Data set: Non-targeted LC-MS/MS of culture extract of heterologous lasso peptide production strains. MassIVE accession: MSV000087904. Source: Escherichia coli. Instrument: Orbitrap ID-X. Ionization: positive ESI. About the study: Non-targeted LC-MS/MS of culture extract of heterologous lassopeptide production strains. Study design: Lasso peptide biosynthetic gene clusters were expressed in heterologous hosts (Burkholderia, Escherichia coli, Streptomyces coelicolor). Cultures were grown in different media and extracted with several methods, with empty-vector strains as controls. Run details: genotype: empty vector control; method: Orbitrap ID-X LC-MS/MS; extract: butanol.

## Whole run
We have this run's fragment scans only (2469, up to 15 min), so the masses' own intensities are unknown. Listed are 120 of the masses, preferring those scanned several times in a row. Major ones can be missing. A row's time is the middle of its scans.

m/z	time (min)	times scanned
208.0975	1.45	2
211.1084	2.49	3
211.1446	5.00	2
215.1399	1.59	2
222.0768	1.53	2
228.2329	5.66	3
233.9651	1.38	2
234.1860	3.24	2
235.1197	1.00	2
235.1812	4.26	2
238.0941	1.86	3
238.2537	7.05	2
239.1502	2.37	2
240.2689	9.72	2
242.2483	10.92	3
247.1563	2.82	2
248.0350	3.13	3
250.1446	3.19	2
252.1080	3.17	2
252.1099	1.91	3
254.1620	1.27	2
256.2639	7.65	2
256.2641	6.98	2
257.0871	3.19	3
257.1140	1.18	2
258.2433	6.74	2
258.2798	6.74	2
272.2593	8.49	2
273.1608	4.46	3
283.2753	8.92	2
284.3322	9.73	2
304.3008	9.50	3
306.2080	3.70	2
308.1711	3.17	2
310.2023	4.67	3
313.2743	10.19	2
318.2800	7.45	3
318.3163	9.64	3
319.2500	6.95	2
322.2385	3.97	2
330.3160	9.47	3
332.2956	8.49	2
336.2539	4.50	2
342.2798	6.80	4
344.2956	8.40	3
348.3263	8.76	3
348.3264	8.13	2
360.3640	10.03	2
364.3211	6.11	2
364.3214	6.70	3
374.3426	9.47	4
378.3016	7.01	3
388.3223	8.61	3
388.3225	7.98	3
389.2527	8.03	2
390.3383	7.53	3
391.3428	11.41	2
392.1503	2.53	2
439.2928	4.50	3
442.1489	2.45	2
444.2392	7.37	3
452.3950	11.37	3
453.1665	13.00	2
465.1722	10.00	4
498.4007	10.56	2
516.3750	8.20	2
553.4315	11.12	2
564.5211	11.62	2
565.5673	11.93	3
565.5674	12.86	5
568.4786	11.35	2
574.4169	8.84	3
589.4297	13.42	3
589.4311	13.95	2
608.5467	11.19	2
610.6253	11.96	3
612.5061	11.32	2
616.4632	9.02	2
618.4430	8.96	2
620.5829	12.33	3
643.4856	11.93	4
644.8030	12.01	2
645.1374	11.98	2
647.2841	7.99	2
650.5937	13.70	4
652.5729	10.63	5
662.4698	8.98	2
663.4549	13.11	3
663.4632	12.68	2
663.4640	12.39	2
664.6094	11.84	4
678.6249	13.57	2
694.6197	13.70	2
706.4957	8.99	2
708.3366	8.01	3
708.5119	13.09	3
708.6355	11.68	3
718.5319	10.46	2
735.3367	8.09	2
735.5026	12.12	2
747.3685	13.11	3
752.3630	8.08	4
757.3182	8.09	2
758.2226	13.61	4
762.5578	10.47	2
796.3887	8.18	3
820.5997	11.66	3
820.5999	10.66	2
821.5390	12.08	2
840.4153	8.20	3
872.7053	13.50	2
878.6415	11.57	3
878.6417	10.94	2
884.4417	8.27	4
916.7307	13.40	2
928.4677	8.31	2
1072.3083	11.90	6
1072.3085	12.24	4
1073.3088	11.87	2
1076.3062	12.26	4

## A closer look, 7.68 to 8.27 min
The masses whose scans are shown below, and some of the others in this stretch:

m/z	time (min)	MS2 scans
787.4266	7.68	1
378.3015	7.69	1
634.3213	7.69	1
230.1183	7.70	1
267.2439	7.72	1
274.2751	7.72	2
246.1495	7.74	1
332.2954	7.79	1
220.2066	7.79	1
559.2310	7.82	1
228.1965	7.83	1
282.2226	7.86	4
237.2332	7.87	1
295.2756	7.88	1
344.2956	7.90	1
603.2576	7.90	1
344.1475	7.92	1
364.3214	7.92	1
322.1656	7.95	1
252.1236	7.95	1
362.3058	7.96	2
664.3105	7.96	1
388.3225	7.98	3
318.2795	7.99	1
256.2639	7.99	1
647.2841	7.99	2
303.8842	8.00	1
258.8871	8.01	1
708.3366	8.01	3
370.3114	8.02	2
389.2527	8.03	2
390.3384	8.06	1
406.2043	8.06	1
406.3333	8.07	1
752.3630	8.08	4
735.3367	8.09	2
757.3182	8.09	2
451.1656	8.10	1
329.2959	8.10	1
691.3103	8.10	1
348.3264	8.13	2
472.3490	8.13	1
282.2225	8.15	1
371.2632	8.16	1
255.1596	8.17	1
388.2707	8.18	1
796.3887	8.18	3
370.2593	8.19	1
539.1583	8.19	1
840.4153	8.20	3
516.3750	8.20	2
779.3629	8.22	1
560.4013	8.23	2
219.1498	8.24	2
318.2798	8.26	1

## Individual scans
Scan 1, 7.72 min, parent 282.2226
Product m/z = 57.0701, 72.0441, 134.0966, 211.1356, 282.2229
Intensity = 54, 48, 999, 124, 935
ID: [M+H]+ of C20H27N, probably DBDPA, CC(C)(C)c1ccc(Nc2ccc(C(C)(C)C)cc2)cc1. Likely class: Benzene and substituted derivatives.
Peak assignments: 282.2229: C20H28N+ (precursor); 211.1356: C15H17N+•; 134.0966: C9H12N+; 57.0701: C4H9+ (piece *C(C)(C)C)
Ranked candidates for C20H27N [M+H]+: 83% DBDPA, CC(C)(C)c1ccc(Nc2ccc(C(C)(C)C)cc2)cc1; 17% not listed

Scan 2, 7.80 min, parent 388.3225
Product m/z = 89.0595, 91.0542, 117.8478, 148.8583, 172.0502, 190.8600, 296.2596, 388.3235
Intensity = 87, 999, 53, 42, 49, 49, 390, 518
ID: Fragments with one fitting formula: 91.0542 C7H7+, 89.0595 C4H9O2+. Commonly read as 91.0542 (benzyl or tropylium), though other structures fit.

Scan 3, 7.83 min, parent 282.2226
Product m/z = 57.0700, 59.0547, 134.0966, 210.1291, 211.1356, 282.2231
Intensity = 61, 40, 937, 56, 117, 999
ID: Composition C20H28N+; not identified further.
Peak assignments: 282.2231: C20H28N+ (precursor); 211.1356: C15H17N+•; 134.0966: C9H12N+; 57.0700: C4H9+
Ranked candidates for C20H27N [M+H]+: 14% N-phenyl-4-(2,4,4-trimethylpentan-2-yl)aniline, CC(C)(C)CC(C)(C)c1ccc(Nc2ccccc2)cc1; 86% not listed

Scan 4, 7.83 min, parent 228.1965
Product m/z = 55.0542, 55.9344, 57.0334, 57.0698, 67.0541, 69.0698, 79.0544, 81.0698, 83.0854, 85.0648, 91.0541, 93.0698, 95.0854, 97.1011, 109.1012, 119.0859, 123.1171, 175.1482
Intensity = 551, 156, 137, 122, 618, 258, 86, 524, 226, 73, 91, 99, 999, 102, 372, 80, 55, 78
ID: Composition C13H26NO2+; not identified further.
Peak assignments: 175.1482: C13H19+; 123.1171: C9H15+; 119.0859: C9H11+; 109.1012: C8H13+; 97.1011: C7H13+; 95.0854: C7H11+; 93.0698: C7H9+; 91.0541: C7H7+; 85.0648: C5H9O+; 83.0854: C6H11+; 81.0698: C6H9+; 79.0544: C6H7+; 69.0698: C5H9+; 67.0541: C5H7+; 57.0698: C4H9+; 57.0334: C3H5O+; 55.0542: C4H7+

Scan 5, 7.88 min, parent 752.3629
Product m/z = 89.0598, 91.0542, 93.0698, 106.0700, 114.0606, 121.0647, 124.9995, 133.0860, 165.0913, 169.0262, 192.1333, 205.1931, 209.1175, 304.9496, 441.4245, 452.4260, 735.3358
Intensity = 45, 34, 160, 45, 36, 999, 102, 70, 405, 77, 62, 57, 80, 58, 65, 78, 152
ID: Precursor loses NH3 to 735.3358. Fragments with one fitting formula: 165.0913 C10H13O2+, 133.0860 C6H13O3+, 121.0647 C8H9O+, 93.0698 C7H9+.

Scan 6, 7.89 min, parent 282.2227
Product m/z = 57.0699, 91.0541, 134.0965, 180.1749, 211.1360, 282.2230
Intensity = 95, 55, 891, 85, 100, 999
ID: [M+H]+ of C20H27N; best candidate, uncertain: DBDPA, CC(C)(C)c1ccc(Nc2ccc(C(C)(C)C)cc2)cc1.
Peak assignments: 282.2230: C20H28N+ (precursor); 211.1360: C15H17N+•; 180.1749: C12H22N+; 134.0965: C9H12N+; 91.0541: C7H7+; 57.0699: C4H9+
Ranked candidates for C20H27N [M+H]+: 52% DBDPA, CC(C)(C)c1ccc(Nc2ccc(C(C)(C)C)cc2)cc1; 48% not listed

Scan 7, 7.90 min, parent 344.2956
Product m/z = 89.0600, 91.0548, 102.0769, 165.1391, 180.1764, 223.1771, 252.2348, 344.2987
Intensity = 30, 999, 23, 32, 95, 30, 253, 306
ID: Composition C23H38NO+; not identified further. Another ion of the same compound would help confirm this.
Peak assignments: 344.2987: C23H38NO+ (precursor); 91.0548: C7H7+

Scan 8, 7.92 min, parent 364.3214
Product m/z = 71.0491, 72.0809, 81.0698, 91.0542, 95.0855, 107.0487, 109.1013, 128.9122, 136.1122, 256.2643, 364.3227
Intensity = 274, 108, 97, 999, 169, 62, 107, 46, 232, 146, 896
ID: Ion C23H42NO2+, likely [M]+ of C23H42NO2; structure open. Likely class: Benzene and substituted derivatives.
Peak assignments: 364.3227: C23H42NO2+ (precursor); 256.2643: C16H34NO+; 136.1122: C9H14N+; 109.1013: C8H13+; 107.0487: C7H7O+; 95.0855: C7H11+; 91.0542: C7H7+; 81.0698: C6H9+; 72.0809: C4H10N+; 71.0491: C4H7O+

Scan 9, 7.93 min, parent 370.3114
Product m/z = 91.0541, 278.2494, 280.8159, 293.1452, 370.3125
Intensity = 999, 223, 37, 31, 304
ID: Tentative composition C25H40NO+.
Peak assignments: 370.3125: C25H40NO+ (precursor); 91.0541: C7H7+
Ranked candidates for C25H40NO [M]+: 10% C[N+](C)(CCCCCCCCCCCCc1ccco1)Cc1ccccc1 (in silico); 90% not listed

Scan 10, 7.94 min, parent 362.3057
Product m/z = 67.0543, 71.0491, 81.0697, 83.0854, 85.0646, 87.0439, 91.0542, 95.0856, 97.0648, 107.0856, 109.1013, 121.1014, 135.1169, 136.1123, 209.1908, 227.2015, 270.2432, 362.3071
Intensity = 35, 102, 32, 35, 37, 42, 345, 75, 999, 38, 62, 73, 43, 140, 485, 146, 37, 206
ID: Composition C23H40NO2+; not identified further.
Peak assignments: 362.3071: C23H40NO2+ (precursor); 227.2015: C14H27O2+; 209.1908: C14H25O+; 136.1123: C9H14N+; 135.1169: C10H15+; 121.1014: C9H13+; 109.1013: C8H13+; 97.0648: C6H9O+; 95.0856: C7H11+; 91.0542: C7H7+; 87.0439: C4H7O2+; 71.0491: C4H7O+

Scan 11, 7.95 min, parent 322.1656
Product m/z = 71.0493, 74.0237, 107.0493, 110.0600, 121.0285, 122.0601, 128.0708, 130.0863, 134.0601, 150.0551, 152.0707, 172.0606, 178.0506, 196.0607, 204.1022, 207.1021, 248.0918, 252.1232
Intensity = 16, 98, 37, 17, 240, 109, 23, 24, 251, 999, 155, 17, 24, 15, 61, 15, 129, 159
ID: Composition C17H24NO5+; not identified further.
Peak assignments: 252.1232: C13H18NO4+; 248.0918: C13H14NO4+; 204.1022: C12H14NO2+; 152.0707: C8H10NO2+; 150.0551: C8H8NO2+; 134.0601: C8H8NO+; 122.0601: C7H8NO+; 121.0285: C7H5O2+; 74.0237: C2H4NO2+

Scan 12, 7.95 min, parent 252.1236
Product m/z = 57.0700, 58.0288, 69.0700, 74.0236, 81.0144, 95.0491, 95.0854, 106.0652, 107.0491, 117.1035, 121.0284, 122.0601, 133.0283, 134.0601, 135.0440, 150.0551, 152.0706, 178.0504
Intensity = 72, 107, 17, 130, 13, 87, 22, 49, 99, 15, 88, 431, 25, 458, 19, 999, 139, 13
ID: Composition C13H18NO4+; not identified further.
Peak assignments: 152.0706: C8H10NO2+; 150.0551: C8H8NO2+; 134.0601: C8H8NO+; 122.0601: C7H8NO+; 121.0284: C7H5O2+; 107.0491: C7H7O+; 106.0652: C7H8N+; 95.0491: C6H7O+; 74.0236: C2H4NO2+; 58.0288: C2H4NO+; 57.0700: C4H9+

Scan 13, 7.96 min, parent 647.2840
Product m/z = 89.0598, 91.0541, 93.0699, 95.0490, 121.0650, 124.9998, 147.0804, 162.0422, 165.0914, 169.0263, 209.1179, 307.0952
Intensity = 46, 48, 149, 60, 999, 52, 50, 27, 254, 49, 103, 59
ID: Tentative composition C30H48O13P+.
Peak assignments: 307.0952: C12H20O7P+; 209.1179: C12H17O3+; 169.0263: C4H10O5P+; 165.0914: C10H13O2+; 147.0804: C10H11O+; 124.9998: C2H6O4P+; 121.0650: C8H9O+; 95.0490: C6H7O+; 93.0699: C7H9+; 91.0541: C7H7+; 89.0598: C4H9O2+
Ranked candidates for C30H47O13P [M+H]+: 14% O=P(O)(OCCOCCOCCOCCOCCOc1ccccc1)OCCOCCOCCOCCOc1ccccc1 (in silico); 86% not listed

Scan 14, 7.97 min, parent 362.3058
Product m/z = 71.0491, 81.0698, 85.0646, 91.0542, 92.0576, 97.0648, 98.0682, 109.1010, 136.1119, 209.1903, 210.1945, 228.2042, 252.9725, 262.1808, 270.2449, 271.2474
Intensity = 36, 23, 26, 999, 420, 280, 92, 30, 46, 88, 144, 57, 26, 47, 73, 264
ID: Tentative composition C23H40NO2+.
Peak assignments: 262.1808: C16H24NO2+; 209.1903: C14H25O+; 136.1119: C9H14N+; 97.0648: C6H9O+; 91.0542: C7H7+

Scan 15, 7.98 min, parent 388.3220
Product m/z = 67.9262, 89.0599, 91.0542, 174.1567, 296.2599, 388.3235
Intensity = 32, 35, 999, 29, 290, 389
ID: Ion C25H42NO2+, likely [M]+ of C25H42NO2; structure open.
Peak assignments: 388.3235: C25H42NO2+ (precursor); 91.0542: C7H7+

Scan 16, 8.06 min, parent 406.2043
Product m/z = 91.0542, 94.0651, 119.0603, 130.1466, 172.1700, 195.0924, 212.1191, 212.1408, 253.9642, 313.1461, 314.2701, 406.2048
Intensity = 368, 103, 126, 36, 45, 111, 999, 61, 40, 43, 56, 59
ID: Composition C26H24N5+; not identified further. Likely class: Benzene and substituted derivatives.
Peak assignments: 406.2048: C26H24N5+ (precursor); 212.1191: C13H14N3+; 195.0924: C13H11N2+; 119.0603: C7H7N2+; 94.0651: C6H8N+; 91.0542: C7H7+

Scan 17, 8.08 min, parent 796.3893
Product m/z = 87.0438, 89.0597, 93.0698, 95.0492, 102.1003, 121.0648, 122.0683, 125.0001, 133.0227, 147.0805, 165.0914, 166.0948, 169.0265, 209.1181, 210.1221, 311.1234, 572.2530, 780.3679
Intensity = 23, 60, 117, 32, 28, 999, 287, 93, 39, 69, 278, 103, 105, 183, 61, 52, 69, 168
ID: Fragments with one fitting formula: 165.0914 C10H13O2+, 121.0648 C8H9O+, 93.0698 C7H9+, 89.0597 C4H9O2+.

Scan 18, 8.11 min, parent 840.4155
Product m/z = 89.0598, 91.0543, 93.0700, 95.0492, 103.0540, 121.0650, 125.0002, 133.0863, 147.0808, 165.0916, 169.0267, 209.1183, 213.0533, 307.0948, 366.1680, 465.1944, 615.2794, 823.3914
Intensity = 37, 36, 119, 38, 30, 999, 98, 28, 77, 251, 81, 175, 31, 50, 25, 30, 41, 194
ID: Fragments with one fitting formula: 165.0916 C10H13O2+, 121.0650 C8H9O+, 93.0700 C7H9+.

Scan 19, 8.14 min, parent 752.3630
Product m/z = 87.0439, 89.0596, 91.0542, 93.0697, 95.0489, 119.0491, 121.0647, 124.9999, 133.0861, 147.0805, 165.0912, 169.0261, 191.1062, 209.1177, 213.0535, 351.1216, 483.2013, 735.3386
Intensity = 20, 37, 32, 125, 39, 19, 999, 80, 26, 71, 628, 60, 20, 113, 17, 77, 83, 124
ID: Fragments with one fitting formula: 165.0912 C10H13O2+, 121.0647 C8H9O+, 93.0697 C7H9+.

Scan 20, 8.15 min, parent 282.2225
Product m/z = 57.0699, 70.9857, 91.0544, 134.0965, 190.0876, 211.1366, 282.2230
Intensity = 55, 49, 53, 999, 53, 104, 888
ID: [M+H]+ of C20H27N; best candidate, uncertain: N-phenyl-4-(2,4,4-trimethylpentan-2-yl)aniline, CC(C)(C)CC(C)(C)c1ccc(Nc2ccccc2)cc1. Likely class: Benzene and substituted derivatives.
Peak assignments: 282.2230: C20H28N+ (precursor); 134.0965: C9H12N+; 91.0544: C7H7+; 57.0699: C4H9+
Ranked candidates for C20H27N [M+H]+: 55% N-phenyl-4-(2,4,4-trimethylpentan-2-yl)aniline, CC(C)(C)CC(C)(C)c1ccc(Nc2ccccc2)cc1; 10% DBDPA, CC(C)(C)c1ccc(Nc2ccc(C(C)(C)C)cc2)cc1; 6% 4-(2-methylheptan-2-yl)-N-phenylaniline, CCCCCC(C)(C)c1ccc(Nc2ccccc2)cc1; 29% not listed

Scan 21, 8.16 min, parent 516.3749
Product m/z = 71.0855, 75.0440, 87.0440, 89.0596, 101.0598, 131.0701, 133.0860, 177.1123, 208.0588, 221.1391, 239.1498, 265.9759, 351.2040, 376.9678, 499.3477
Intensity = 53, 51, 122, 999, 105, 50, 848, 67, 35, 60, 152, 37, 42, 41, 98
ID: Ion C24H54NO10+, likely [M+NH4]+ of C24H50O10; structure open.
Peak assignments: 499.3477: C24H51O10+; 239.1498: C10H23O6+; 221.1391: C10H21O5+; 177.1123: C8H17O4+; 133.0860: C6H13O3+; 131.0701: C6H11O3+; 101.0598: C5H9O2+; 89.0596: C4H9O2+; 87.0440: C4H7O2+; 75.0440: C3H7O2+; 71.0855: C5H11+
Ranked candidates for C24H50O10 [M+NH4]+: 8% CCCCCCC(O)COCCOCCOCCOCCOCCOCCOCCOCCO; 4% OCCCCCCCCOCCOCCOCCOCCOCCOCCOCCOCCO (in silico); 88% not listed

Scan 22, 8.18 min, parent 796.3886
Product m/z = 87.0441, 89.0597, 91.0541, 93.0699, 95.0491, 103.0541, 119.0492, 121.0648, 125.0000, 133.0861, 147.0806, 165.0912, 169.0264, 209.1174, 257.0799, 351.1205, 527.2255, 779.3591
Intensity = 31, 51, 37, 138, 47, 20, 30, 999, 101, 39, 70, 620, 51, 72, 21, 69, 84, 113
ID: Precursor loses NH3 to 779.3591. Fragments with one fitting formula: 165.0912 C10H13O2+, 121.0648 C8H9O+, 93.0699 C7H9+, 89.0597 C4H9O2+.

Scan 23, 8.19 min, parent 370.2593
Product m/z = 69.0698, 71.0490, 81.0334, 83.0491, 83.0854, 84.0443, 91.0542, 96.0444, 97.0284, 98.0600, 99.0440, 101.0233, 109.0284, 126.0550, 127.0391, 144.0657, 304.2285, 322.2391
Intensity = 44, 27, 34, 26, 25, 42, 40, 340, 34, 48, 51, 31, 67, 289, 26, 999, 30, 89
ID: Composition C20H36NO5+; not identified further.
Peak assignments: 144.0657: C6H10NO3+; 126.0550: C6H8NO2+; 109.0284: C6H5O2+; 99.0440: C5H7O2+; 98.0600: C5H8NO+; 96.0444: C5H6NO+; 91.0542: C7H7+; 84.0443: C4H6NO+; 69.0698: C5H9+

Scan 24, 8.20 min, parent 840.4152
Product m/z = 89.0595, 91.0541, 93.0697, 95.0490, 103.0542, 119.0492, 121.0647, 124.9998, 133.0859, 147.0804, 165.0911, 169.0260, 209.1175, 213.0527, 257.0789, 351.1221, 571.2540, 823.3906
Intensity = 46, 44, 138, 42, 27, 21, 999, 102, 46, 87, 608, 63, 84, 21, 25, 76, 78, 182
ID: Fragments with one fitting formula: 165.0911 C10H13O2+, 121.0647 C8H9O+, 93.0697 C7H9+.

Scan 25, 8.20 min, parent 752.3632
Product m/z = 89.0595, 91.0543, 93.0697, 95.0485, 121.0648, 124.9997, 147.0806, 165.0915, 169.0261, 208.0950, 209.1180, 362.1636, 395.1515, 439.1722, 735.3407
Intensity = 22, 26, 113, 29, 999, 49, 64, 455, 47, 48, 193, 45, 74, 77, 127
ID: Fragments with one fitting formula: 165.0915 C10H13O2+, 121.0648 C8H9O+, 93.0697 C7H9+. Ranked ion formulas (unconfirmed): C39H55NNaO12+, score 0.16.

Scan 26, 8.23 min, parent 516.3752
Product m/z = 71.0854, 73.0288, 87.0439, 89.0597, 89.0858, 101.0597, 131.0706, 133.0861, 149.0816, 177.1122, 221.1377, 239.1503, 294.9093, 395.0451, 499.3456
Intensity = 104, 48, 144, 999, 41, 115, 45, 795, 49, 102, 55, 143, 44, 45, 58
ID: Ion C24H54NO10+, likely [M+NH4]+ of C24H50O10; structure open. Likely class: Organooxygen compounds.
Peak assignments: 499.3456: C24H51O10+; 221.1377: C10H21O5+; 177.1122: C8H17O4+; 149.0816: C6H13O4+; 133.0861: C6H13O3+; 131.0706: C6H11O3+; 101.0597: C5H9O2+; 89.0597: C4H9O2+; 87.0439: C4H7O2+; 73.0288: C3H5O2+; 71.0854: C5H11+
Ranked candidates for C24H50O10 [M+NH4]+: 18% CCCCOCCOCCOCCOCCOCCOCCOCCOCCOCCOCC; 7% CCCCCCOCCOCCOCCOCCOCCOCCOCCOCCOCCO; 75% not listed

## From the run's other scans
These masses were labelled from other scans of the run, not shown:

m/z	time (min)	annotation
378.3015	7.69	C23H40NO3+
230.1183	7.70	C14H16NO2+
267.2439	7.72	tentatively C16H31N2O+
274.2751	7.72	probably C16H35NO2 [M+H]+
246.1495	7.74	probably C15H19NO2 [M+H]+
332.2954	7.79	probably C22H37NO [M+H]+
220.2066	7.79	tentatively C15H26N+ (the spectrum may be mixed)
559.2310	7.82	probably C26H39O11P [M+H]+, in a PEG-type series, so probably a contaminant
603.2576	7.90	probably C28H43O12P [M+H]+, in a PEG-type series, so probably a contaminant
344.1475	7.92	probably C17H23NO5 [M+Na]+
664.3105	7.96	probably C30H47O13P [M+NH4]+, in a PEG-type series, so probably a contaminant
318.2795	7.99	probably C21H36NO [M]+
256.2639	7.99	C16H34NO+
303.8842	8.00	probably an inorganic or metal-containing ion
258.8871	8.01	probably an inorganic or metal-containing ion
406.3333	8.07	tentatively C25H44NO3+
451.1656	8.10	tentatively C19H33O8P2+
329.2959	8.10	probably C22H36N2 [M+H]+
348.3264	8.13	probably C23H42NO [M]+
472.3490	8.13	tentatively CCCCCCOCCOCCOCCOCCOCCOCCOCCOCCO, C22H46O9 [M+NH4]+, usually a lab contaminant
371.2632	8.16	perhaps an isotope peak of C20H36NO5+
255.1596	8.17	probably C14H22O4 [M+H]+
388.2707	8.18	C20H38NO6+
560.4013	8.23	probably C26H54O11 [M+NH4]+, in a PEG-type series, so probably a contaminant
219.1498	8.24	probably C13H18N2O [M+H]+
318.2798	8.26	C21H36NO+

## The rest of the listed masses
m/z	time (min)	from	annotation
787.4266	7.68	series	likely a PEG-type polymer or detergent, in a series with steps of C2H4O
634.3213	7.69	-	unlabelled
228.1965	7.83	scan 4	C13H26NO2+
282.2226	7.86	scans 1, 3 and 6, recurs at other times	likely DBDPA, C20H27N [M+H]+, usually a lab contaminant (perhaps background, or a peak's tail)
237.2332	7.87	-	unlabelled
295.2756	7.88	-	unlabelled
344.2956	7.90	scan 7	probably C23H38NO+
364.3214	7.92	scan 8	probably C23H42NO2 [M]+
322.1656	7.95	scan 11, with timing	probably [M+H]+ of the molecule that gives 344.1475 (C17H23NO5)
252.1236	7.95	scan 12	C13H18NO4+
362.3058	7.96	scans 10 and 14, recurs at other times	C23H40NO2+ (perhaps background, or a peak's tail)
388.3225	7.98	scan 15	probably C25H42NO2 [M]+
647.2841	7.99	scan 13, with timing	probably [M+H]+ of the molecule that gives 664.3105 (C30H47O13P), in a PEG-type series, so probably a contaminant
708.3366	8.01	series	likely a PEG-type polymer or detergent, in a series with steps of C2H4O
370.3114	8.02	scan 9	tentatively C25H40NO+
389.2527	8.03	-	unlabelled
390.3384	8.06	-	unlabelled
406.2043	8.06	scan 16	C26H24N5+
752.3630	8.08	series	likely a PEG-type polymer or detergent, in a series with steps of C2H4O
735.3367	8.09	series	likely a PEG-type polymer or detergent, in a series with steps of C2H4O
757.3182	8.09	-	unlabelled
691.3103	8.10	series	likely a PEG-type polymer or detergent, in a series with steps of C2H4O
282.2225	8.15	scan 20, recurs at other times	tentatively N-phenyl-4-(2,4,4-trimethylpentan-2-yl)aniline, C20H27N [M+H]+, usually a lab contaminant (perhaps background, or a peak's tail)
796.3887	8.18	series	likely a PEG-type polymer or detergent, in a series with steps of C2H4O
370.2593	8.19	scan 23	C20H36NO5+
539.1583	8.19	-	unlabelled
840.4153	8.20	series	likely a PEG-type polymer or detergent, in a series with steps of C2H4O
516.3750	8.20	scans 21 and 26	probably C24H50O10 [M+NH4]+, in a PEG-type series, so probably a contaminant
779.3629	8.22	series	likely a PEG-type polymer or detergent, in a series with steps of C2H4O

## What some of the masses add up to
- At 7.92 min, 2 masses probably come from one molecule, C17H23NO5: 344.1475 [M+Na]+ and 322.1656 [M+H]+.
- At 7.96 min, 2 masses probably come from one molecule, C30H47O13P, in a PEG-type series, so probably a contaminant: 664.3105 [M+NH4]+ and 647.2841 [M+H]+.